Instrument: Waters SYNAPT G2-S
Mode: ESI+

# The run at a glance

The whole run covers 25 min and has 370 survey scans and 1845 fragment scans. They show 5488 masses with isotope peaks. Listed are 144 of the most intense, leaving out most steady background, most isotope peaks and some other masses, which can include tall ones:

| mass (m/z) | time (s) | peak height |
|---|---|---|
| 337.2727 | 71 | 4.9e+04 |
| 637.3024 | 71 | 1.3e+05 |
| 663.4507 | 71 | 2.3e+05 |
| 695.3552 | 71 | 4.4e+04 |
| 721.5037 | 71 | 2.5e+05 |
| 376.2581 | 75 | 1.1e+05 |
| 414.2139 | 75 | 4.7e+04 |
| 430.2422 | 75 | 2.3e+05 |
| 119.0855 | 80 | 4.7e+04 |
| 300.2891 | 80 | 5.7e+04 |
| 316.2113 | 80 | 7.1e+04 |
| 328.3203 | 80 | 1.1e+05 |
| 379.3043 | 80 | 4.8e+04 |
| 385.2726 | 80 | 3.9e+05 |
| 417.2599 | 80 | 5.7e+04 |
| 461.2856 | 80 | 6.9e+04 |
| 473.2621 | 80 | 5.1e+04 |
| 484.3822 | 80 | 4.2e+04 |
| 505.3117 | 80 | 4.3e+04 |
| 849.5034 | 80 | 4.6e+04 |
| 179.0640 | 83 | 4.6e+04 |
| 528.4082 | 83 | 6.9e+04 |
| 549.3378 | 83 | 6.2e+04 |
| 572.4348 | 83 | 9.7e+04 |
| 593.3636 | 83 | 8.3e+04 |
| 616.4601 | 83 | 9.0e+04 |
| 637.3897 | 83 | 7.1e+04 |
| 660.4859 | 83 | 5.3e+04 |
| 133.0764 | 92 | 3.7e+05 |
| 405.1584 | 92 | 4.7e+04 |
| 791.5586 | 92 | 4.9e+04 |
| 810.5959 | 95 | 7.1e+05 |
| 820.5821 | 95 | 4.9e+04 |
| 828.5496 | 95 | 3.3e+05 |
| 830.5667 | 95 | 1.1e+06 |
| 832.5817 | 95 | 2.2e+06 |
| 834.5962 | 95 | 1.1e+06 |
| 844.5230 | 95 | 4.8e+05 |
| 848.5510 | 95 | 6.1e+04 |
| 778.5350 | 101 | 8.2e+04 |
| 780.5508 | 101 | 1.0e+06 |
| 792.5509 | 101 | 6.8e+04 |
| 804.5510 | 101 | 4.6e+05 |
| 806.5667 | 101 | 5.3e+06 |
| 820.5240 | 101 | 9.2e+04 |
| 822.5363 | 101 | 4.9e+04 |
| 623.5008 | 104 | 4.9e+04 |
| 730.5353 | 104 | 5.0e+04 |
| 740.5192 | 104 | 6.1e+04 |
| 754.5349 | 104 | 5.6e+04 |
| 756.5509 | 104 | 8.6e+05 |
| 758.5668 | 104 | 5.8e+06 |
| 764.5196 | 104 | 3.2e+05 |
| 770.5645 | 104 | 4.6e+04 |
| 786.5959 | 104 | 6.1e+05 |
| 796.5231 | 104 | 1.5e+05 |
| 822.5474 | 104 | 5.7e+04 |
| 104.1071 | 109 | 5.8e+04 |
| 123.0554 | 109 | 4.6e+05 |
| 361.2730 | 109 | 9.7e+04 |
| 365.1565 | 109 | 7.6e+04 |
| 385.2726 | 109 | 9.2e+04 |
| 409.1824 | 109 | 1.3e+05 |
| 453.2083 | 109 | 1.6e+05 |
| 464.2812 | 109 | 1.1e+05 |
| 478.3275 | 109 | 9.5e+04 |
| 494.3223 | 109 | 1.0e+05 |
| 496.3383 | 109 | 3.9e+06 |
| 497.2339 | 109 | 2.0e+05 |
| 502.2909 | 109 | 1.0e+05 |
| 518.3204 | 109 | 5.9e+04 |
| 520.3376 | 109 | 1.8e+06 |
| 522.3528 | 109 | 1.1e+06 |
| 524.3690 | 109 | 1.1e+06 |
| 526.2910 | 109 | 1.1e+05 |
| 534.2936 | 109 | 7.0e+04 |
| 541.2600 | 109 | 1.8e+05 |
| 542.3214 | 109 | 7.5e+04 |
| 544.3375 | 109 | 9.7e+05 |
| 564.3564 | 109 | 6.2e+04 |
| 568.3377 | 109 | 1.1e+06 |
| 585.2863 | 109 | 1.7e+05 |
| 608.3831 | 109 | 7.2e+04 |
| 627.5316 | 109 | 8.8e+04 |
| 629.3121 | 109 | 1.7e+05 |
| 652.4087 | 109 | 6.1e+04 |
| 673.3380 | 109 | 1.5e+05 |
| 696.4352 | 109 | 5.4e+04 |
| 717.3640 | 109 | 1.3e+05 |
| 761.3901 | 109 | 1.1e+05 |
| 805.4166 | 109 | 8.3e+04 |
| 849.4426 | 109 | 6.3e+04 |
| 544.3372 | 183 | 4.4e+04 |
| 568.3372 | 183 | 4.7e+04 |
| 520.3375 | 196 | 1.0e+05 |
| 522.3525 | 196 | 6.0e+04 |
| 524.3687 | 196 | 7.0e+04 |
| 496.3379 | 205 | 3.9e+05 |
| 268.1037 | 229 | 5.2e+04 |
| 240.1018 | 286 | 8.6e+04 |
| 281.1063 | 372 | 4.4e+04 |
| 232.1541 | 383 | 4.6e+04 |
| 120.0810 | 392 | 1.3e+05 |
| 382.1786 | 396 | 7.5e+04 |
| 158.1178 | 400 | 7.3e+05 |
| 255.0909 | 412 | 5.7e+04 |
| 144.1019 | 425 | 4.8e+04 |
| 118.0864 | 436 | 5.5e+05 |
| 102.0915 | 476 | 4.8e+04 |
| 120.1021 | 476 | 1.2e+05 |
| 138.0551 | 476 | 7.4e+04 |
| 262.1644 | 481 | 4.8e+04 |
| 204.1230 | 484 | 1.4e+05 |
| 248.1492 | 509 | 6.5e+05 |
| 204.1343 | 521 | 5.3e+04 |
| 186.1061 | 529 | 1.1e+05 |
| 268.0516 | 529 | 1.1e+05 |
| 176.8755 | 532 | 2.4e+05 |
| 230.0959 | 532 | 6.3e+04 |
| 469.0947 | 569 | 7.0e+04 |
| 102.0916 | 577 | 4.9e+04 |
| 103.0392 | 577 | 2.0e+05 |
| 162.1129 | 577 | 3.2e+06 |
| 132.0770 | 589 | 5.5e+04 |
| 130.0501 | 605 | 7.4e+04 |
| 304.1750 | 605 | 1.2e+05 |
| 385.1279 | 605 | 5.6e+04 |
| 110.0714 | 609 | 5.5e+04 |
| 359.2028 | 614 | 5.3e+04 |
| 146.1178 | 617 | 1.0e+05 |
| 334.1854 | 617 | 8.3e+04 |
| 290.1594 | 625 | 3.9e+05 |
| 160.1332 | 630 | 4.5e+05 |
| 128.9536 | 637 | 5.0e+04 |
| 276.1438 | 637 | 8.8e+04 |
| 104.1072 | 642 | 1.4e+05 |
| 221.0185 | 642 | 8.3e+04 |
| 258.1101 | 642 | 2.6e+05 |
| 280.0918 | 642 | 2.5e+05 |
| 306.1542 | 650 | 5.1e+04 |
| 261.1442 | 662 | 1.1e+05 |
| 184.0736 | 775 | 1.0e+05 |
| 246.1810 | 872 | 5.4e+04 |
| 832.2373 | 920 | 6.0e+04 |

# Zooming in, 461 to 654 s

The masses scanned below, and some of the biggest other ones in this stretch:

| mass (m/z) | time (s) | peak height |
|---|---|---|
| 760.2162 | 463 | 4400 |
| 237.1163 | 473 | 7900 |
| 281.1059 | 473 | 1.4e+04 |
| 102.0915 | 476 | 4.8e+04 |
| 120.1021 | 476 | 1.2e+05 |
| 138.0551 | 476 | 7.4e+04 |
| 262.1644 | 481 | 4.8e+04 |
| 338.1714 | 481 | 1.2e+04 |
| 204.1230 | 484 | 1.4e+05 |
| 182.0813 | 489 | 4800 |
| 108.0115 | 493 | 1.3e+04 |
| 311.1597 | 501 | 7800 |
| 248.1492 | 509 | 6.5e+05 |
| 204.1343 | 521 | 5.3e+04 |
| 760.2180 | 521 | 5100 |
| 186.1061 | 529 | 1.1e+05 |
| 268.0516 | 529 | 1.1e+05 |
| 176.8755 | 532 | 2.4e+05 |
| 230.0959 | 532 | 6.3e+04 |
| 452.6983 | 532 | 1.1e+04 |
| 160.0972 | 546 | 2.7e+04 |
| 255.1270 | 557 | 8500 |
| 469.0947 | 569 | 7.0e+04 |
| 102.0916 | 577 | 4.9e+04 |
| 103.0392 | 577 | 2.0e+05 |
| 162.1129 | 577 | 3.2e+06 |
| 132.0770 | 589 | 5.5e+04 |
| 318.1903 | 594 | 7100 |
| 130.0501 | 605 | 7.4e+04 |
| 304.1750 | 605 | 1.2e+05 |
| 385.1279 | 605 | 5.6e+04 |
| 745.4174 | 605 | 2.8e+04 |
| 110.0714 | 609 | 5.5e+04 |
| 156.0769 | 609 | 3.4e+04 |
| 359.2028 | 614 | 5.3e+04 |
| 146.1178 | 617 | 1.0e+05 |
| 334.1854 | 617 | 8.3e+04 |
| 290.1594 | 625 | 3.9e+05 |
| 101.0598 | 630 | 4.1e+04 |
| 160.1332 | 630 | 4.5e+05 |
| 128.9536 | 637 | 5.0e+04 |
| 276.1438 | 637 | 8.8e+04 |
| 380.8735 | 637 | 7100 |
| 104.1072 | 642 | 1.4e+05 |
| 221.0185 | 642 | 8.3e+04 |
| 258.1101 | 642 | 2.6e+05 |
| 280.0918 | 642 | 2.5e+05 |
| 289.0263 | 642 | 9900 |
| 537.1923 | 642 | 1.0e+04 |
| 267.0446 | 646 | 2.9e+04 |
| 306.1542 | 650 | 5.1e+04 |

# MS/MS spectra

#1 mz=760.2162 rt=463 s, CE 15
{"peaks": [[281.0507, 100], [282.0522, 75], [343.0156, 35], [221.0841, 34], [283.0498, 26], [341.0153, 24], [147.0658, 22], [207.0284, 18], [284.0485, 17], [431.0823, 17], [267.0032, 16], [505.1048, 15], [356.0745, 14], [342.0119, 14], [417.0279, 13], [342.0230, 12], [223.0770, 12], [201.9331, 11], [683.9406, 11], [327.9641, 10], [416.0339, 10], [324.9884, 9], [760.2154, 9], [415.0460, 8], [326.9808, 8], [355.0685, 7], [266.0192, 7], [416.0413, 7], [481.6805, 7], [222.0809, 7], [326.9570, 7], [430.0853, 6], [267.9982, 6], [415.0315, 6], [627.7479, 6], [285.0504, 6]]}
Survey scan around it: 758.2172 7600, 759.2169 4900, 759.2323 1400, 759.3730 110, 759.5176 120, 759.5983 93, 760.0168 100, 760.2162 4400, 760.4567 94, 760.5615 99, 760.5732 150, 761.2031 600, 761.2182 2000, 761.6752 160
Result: Reads as siloxane background ion. Estimated probability 0.95.

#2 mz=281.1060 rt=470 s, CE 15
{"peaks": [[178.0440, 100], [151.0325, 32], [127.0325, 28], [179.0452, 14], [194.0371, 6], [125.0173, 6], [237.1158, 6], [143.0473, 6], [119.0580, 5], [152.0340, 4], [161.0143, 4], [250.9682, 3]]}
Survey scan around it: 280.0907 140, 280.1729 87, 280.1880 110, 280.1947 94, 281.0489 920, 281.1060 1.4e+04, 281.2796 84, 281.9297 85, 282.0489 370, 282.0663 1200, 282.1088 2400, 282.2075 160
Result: Formula candidates: C12H17N4O2S+, score 0.50.

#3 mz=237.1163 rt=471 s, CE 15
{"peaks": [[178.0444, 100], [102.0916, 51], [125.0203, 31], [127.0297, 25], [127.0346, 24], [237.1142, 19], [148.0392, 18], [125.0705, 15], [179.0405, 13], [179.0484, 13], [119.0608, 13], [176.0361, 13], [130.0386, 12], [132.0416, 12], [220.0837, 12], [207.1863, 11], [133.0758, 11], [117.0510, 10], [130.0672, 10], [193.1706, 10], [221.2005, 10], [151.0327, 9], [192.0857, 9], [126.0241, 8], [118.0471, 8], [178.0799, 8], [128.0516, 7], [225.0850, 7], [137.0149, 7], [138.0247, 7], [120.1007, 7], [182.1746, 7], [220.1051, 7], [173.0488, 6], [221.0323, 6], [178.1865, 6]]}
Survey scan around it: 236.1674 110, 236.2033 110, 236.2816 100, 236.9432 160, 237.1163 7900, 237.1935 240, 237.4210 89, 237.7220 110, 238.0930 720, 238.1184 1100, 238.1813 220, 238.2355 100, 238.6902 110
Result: Precursor loses C3H9N to 178.0444. Fragments with one fitting formula: 133.0758 C8H9N2+.

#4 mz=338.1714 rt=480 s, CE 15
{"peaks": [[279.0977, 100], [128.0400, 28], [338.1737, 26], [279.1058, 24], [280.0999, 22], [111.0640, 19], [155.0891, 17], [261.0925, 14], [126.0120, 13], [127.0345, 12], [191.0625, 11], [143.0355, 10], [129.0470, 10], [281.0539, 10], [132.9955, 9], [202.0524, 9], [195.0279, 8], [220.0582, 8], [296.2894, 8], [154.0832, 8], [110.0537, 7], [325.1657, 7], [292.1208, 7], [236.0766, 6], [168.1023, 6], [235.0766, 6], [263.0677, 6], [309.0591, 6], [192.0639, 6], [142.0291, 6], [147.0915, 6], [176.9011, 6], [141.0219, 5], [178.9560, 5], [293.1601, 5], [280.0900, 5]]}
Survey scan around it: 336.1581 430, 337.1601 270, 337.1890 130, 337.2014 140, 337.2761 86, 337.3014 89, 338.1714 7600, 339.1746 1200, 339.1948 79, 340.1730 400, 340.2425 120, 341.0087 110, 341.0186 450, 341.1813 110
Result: Precursor loses C3H9N to 279.0977. Fragments with one fitting formula: 147.0915 C9H11N2+.

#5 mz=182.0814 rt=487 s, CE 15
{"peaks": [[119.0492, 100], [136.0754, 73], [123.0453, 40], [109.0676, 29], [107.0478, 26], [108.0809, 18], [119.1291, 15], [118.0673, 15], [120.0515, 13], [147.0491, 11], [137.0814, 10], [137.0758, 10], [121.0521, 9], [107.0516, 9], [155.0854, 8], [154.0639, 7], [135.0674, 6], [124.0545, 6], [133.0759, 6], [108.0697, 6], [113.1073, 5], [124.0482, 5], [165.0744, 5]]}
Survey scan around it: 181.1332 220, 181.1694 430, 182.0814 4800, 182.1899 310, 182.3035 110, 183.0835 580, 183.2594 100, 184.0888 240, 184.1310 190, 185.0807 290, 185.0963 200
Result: The ion is C9H12NO3+. Another ion of the same compound would help confirm this. Estimated probability 0.97.
Peak formulas, by exact mass:
  123.0453 C7H7O2+
  119.0492 C8H7O+

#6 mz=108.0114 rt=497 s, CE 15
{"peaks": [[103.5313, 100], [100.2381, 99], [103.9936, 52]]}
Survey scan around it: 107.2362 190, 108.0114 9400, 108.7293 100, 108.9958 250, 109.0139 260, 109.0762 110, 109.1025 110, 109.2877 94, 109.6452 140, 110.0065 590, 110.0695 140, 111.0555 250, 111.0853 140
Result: Ion formula probably C2H6NO2S+. Another ion of the same compound would help confirm this. Much of the strong signal is not assigned to this ion.

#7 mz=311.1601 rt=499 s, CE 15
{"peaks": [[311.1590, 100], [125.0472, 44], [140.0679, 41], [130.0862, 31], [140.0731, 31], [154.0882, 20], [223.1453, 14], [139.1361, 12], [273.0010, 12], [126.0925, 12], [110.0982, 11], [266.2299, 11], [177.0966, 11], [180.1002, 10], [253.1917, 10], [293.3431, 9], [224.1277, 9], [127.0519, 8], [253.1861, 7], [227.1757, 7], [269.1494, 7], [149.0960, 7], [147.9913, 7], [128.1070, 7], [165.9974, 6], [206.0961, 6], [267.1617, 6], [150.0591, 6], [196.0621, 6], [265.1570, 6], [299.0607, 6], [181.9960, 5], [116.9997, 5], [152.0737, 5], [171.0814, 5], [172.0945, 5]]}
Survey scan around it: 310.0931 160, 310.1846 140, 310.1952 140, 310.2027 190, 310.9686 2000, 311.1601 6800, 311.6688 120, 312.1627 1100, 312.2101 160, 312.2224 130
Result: Ion formula probably C15H23N2O5+. This scan alone may not settle the call.

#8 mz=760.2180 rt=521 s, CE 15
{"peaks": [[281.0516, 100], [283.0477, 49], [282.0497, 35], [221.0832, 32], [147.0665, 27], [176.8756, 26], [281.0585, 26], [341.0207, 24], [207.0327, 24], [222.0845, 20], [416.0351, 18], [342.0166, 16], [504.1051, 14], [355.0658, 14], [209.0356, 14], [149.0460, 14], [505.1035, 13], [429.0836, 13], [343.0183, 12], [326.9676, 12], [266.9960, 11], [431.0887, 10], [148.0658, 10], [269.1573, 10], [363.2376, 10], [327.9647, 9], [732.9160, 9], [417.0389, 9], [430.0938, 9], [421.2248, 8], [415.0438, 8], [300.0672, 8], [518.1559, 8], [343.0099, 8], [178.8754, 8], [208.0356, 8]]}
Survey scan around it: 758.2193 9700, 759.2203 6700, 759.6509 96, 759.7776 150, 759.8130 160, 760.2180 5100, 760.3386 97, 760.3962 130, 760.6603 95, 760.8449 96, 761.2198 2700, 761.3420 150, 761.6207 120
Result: Reads as siloxane background ion. Estimated probability 0.95.

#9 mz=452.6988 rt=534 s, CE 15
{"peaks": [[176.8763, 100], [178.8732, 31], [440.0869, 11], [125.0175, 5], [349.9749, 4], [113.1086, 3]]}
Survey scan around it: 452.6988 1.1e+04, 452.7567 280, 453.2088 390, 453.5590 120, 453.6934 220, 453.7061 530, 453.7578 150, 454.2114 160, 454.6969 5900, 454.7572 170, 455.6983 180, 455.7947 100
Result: Reads as inorganic or metal-containing ion. Estimated probability 0.80.

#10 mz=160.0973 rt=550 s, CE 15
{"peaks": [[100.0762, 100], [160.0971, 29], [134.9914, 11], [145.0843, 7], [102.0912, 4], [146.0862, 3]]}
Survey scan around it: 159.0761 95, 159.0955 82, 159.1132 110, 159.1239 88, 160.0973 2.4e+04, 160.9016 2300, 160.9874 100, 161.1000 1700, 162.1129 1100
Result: Ion C7H14NO3+, likely [M+H]+ of C7H13NO3; structure open. Estimated probability 0.95.
Peak formulas, by exact mass:
  160.0971 precursor
  100.0762 C5H10NO+
Possible structures for C7H13NO3 [M+H]+ (probability):
  C2:0 N-Acyl 5-aminovaleric acid, CC(=O)NCCCCC(=O)O (0.10)
  other (0.90)

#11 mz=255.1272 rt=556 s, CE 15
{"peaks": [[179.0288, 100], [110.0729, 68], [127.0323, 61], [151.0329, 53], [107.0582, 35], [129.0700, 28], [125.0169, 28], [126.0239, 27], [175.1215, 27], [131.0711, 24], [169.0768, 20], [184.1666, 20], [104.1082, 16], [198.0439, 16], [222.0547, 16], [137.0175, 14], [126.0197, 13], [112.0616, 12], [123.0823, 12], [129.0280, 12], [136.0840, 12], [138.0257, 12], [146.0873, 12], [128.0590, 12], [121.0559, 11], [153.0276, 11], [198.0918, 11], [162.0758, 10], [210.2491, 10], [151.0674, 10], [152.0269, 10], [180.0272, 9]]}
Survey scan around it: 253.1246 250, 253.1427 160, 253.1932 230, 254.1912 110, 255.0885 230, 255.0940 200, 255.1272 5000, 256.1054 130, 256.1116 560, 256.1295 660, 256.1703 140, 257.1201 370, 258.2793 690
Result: Unassigned.

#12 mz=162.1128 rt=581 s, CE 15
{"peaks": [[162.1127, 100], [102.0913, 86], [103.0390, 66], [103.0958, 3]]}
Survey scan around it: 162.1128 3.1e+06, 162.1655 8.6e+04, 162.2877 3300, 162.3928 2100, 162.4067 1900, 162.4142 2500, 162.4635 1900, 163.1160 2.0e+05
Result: The ion is C7H16NO3+. Estimated probability 1.00. Class: Organonitrogen compounds.
Peak formulas, by exact mass:
  162.1127 precursor
  103.0390 C4H7O3+
  102.0913 C5H12NO+

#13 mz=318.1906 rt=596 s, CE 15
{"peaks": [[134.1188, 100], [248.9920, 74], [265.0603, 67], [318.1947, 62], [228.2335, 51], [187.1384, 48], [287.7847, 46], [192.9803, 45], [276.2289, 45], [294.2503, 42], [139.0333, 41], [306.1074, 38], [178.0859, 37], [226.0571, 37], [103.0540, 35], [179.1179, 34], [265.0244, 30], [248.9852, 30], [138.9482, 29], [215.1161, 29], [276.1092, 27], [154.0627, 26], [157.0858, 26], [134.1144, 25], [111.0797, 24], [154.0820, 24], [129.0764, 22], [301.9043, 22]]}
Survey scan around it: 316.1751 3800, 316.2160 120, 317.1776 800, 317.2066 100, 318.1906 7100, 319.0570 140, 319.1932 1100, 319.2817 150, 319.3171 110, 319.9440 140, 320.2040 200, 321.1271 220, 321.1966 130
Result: Fragments with one fitting formula: 134.1188 C6H16NO2+, 103.0540 C8H7+.

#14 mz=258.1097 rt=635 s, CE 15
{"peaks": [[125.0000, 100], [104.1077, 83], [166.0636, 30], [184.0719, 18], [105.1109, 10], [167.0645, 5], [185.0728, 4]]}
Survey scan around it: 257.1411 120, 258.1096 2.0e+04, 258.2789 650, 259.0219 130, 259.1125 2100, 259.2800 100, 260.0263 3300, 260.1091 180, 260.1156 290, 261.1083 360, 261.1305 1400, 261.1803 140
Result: The ion is C8H21NO6P+. This scan alone may not settle the call. Estimated probability 0.97.
Peak formulas, by exact mass:
  166.0636 C5H13NO3P+
  125.0000 C2H6O4P+
  104.1077 C5H14NO+

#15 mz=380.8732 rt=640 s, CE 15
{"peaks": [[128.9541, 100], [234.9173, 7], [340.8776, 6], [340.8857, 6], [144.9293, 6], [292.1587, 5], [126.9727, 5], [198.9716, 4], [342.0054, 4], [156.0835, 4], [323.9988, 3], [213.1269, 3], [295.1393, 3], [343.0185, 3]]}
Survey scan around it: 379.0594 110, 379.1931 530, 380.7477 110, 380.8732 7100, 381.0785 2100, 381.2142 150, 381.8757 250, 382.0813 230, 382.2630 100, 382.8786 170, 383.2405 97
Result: Reads as inorganic or metal-containing ion. Estimated probability 0.80.

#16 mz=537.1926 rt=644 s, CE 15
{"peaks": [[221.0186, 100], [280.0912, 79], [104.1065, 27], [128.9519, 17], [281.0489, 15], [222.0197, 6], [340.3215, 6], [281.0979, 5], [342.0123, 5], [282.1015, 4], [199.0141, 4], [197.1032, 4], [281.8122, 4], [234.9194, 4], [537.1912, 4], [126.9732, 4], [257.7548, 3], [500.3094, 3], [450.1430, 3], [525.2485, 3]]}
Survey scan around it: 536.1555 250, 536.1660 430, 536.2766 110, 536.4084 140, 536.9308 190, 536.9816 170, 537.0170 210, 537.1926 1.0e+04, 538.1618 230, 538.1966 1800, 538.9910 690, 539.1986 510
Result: Elutes with scan 14, and together they fit one molecule, C8H20NO6P, as [M+H]+ there and [2M+Na]+ here. That would make the ion C16H40N2NaO12P2+.
Peak formulas, by exact mass:
  537.1912 precursor
  280.0912 C8H20NNaO6P+
  197.1032 C7H17O6+
  104.1065 C5H14NO+

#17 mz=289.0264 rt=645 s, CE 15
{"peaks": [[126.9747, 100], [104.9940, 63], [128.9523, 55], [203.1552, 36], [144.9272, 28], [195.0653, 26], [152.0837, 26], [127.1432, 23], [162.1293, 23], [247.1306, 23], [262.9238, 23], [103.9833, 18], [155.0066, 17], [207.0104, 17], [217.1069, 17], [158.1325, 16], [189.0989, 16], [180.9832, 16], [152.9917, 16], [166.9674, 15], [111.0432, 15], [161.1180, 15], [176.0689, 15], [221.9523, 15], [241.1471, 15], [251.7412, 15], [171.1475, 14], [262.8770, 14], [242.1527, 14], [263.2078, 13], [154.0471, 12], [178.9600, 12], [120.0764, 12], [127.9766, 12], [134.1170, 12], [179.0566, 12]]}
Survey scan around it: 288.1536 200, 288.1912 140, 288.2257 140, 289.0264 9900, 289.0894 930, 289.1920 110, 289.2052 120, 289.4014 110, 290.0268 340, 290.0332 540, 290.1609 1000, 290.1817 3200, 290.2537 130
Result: Precursor loses C6H10O5 to 126.9747.

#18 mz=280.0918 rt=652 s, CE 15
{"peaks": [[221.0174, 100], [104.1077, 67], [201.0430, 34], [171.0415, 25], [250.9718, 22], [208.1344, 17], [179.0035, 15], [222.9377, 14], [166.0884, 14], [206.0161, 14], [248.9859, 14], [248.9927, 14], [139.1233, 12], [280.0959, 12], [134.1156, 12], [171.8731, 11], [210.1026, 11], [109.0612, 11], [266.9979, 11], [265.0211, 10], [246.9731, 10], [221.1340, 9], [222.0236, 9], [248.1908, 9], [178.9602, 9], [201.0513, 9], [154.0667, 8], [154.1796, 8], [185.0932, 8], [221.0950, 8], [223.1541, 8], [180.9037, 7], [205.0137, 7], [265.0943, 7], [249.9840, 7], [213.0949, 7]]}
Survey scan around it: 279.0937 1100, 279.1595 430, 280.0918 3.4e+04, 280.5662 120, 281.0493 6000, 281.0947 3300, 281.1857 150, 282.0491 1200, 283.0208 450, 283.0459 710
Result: This mass peaks at the same time as that of scan 14, and together they fit one molecule, C8H20NO6P, as [M+H]+ there and [M+Na]+ here. Tentatively Glycero-3-phosphocholine, C[N+](C)(C)CCOP(=O)([O-])OCC(O)CO (C8H20NO6P, [M+Na]+).

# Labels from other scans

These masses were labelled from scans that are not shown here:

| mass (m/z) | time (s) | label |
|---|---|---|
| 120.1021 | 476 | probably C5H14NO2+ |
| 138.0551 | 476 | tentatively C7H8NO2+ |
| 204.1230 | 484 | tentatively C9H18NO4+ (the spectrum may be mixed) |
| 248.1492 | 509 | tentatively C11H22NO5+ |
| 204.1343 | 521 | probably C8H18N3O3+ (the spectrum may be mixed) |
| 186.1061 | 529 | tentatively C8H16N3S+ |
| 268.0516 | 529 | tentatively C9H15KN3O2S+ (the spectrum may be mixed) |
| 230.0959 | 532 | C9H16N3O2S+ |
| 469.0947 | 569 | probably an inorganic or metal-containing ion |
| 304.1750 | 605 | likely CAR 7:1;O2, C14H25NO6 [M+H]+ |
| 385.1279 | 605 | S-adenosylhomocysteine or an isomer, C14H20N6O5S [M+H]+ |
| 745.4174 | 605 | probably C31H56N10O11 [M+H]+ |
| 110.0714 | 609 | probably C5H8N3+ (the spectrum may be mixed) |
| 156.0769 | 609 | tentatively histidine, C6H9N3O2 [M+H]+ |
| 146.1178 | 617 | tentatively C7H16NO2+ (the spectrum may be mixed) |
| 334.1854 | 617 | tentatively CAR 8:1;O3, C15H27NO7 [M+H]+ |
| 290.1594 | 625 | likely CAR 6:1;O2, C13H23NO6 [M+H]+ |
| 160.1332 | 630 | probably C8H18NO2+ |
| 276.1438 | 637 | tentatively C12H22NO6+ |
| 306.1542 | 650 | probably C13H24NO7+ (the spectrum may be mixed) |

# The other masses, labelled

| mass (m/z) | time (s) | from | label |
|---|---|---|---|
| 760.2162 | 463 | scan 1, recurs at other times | probably a siloxane background ion (perhaps background, or a peak's tail) |
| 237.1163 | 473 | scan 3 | not assigned |
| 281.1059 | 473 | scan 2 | not assigned |
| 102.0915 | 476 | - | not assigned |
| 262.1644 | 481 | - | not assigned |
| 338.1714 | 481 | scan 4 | not assigned |
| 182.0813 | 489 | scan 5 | probably C9H12NO3+ |
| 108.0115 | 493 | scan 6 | tentatively C2H6NO2S+ (the spectrum may be mixed) |
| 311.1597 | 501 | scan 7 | tentatively C15H23N2O5+ |
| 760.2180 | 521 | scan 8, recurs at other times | probably a siloxane background ion (perhaps background, or a peak's tail) |
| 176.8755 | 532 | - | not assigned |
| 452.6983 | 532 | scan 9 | probably an inorganic or metal-containing ion |
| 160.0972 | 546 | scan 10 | probably C7H13NO3 [M+H]+ |
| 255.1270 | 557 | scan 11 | not assigned |
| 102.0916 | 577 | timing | probably an in-source fragment of the molecule that gives 162.1129 (C7H16NO3+) |
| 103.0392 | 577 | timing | probably an in-source fragment of the molecule that gives 162.1129 (C7H16NO3+) |
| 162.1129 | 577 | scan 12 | C7H16NO3+ |
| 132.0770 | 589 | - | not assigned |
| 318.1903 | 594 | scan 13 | not assigned |
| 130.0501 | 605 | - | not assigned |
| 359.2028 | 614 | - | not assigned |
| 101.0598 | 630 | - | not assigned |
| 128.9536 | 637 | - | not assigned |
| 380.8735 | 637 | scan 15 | probably an inorganic or metal-containing ion |
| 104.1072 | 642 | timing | probably an in-source fragment of the molecule that gives 280.0918 (tentatively Glycero-3-phosphocholine) |
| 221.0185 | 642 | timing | probably an in-source fragment of the molecule that gives 280.0918 (tentatively Glycero-3-phosphocholine) |
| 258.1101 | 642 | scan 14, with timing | probably [M+H]+ of the molecule that gives 280.0918 (tentatively Glycero-3-phosphocholine) |
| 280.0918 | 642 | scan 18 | tentatively Glycero-3-phosphocholine, C8H20NO6P [M+Na]+ |
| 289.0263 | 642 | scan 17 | not assigned |
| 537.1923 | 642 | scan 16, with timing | probably [2M+Na]+ of the molecule that gives 280.0918 (tentatively Glycero-3-phosphocholine) |
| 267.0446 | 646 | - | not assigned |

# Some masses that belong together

- At 642 s, 5 masses probably come from one molecule, tentatively Glycero-3-phosphocholine (C8H20NO6P): 280.0918 [M+Na]+, 258.1101 [M+H]+, 537.1923 [2M+Na]+, 104.1072 fragment and 221.0185 fragment.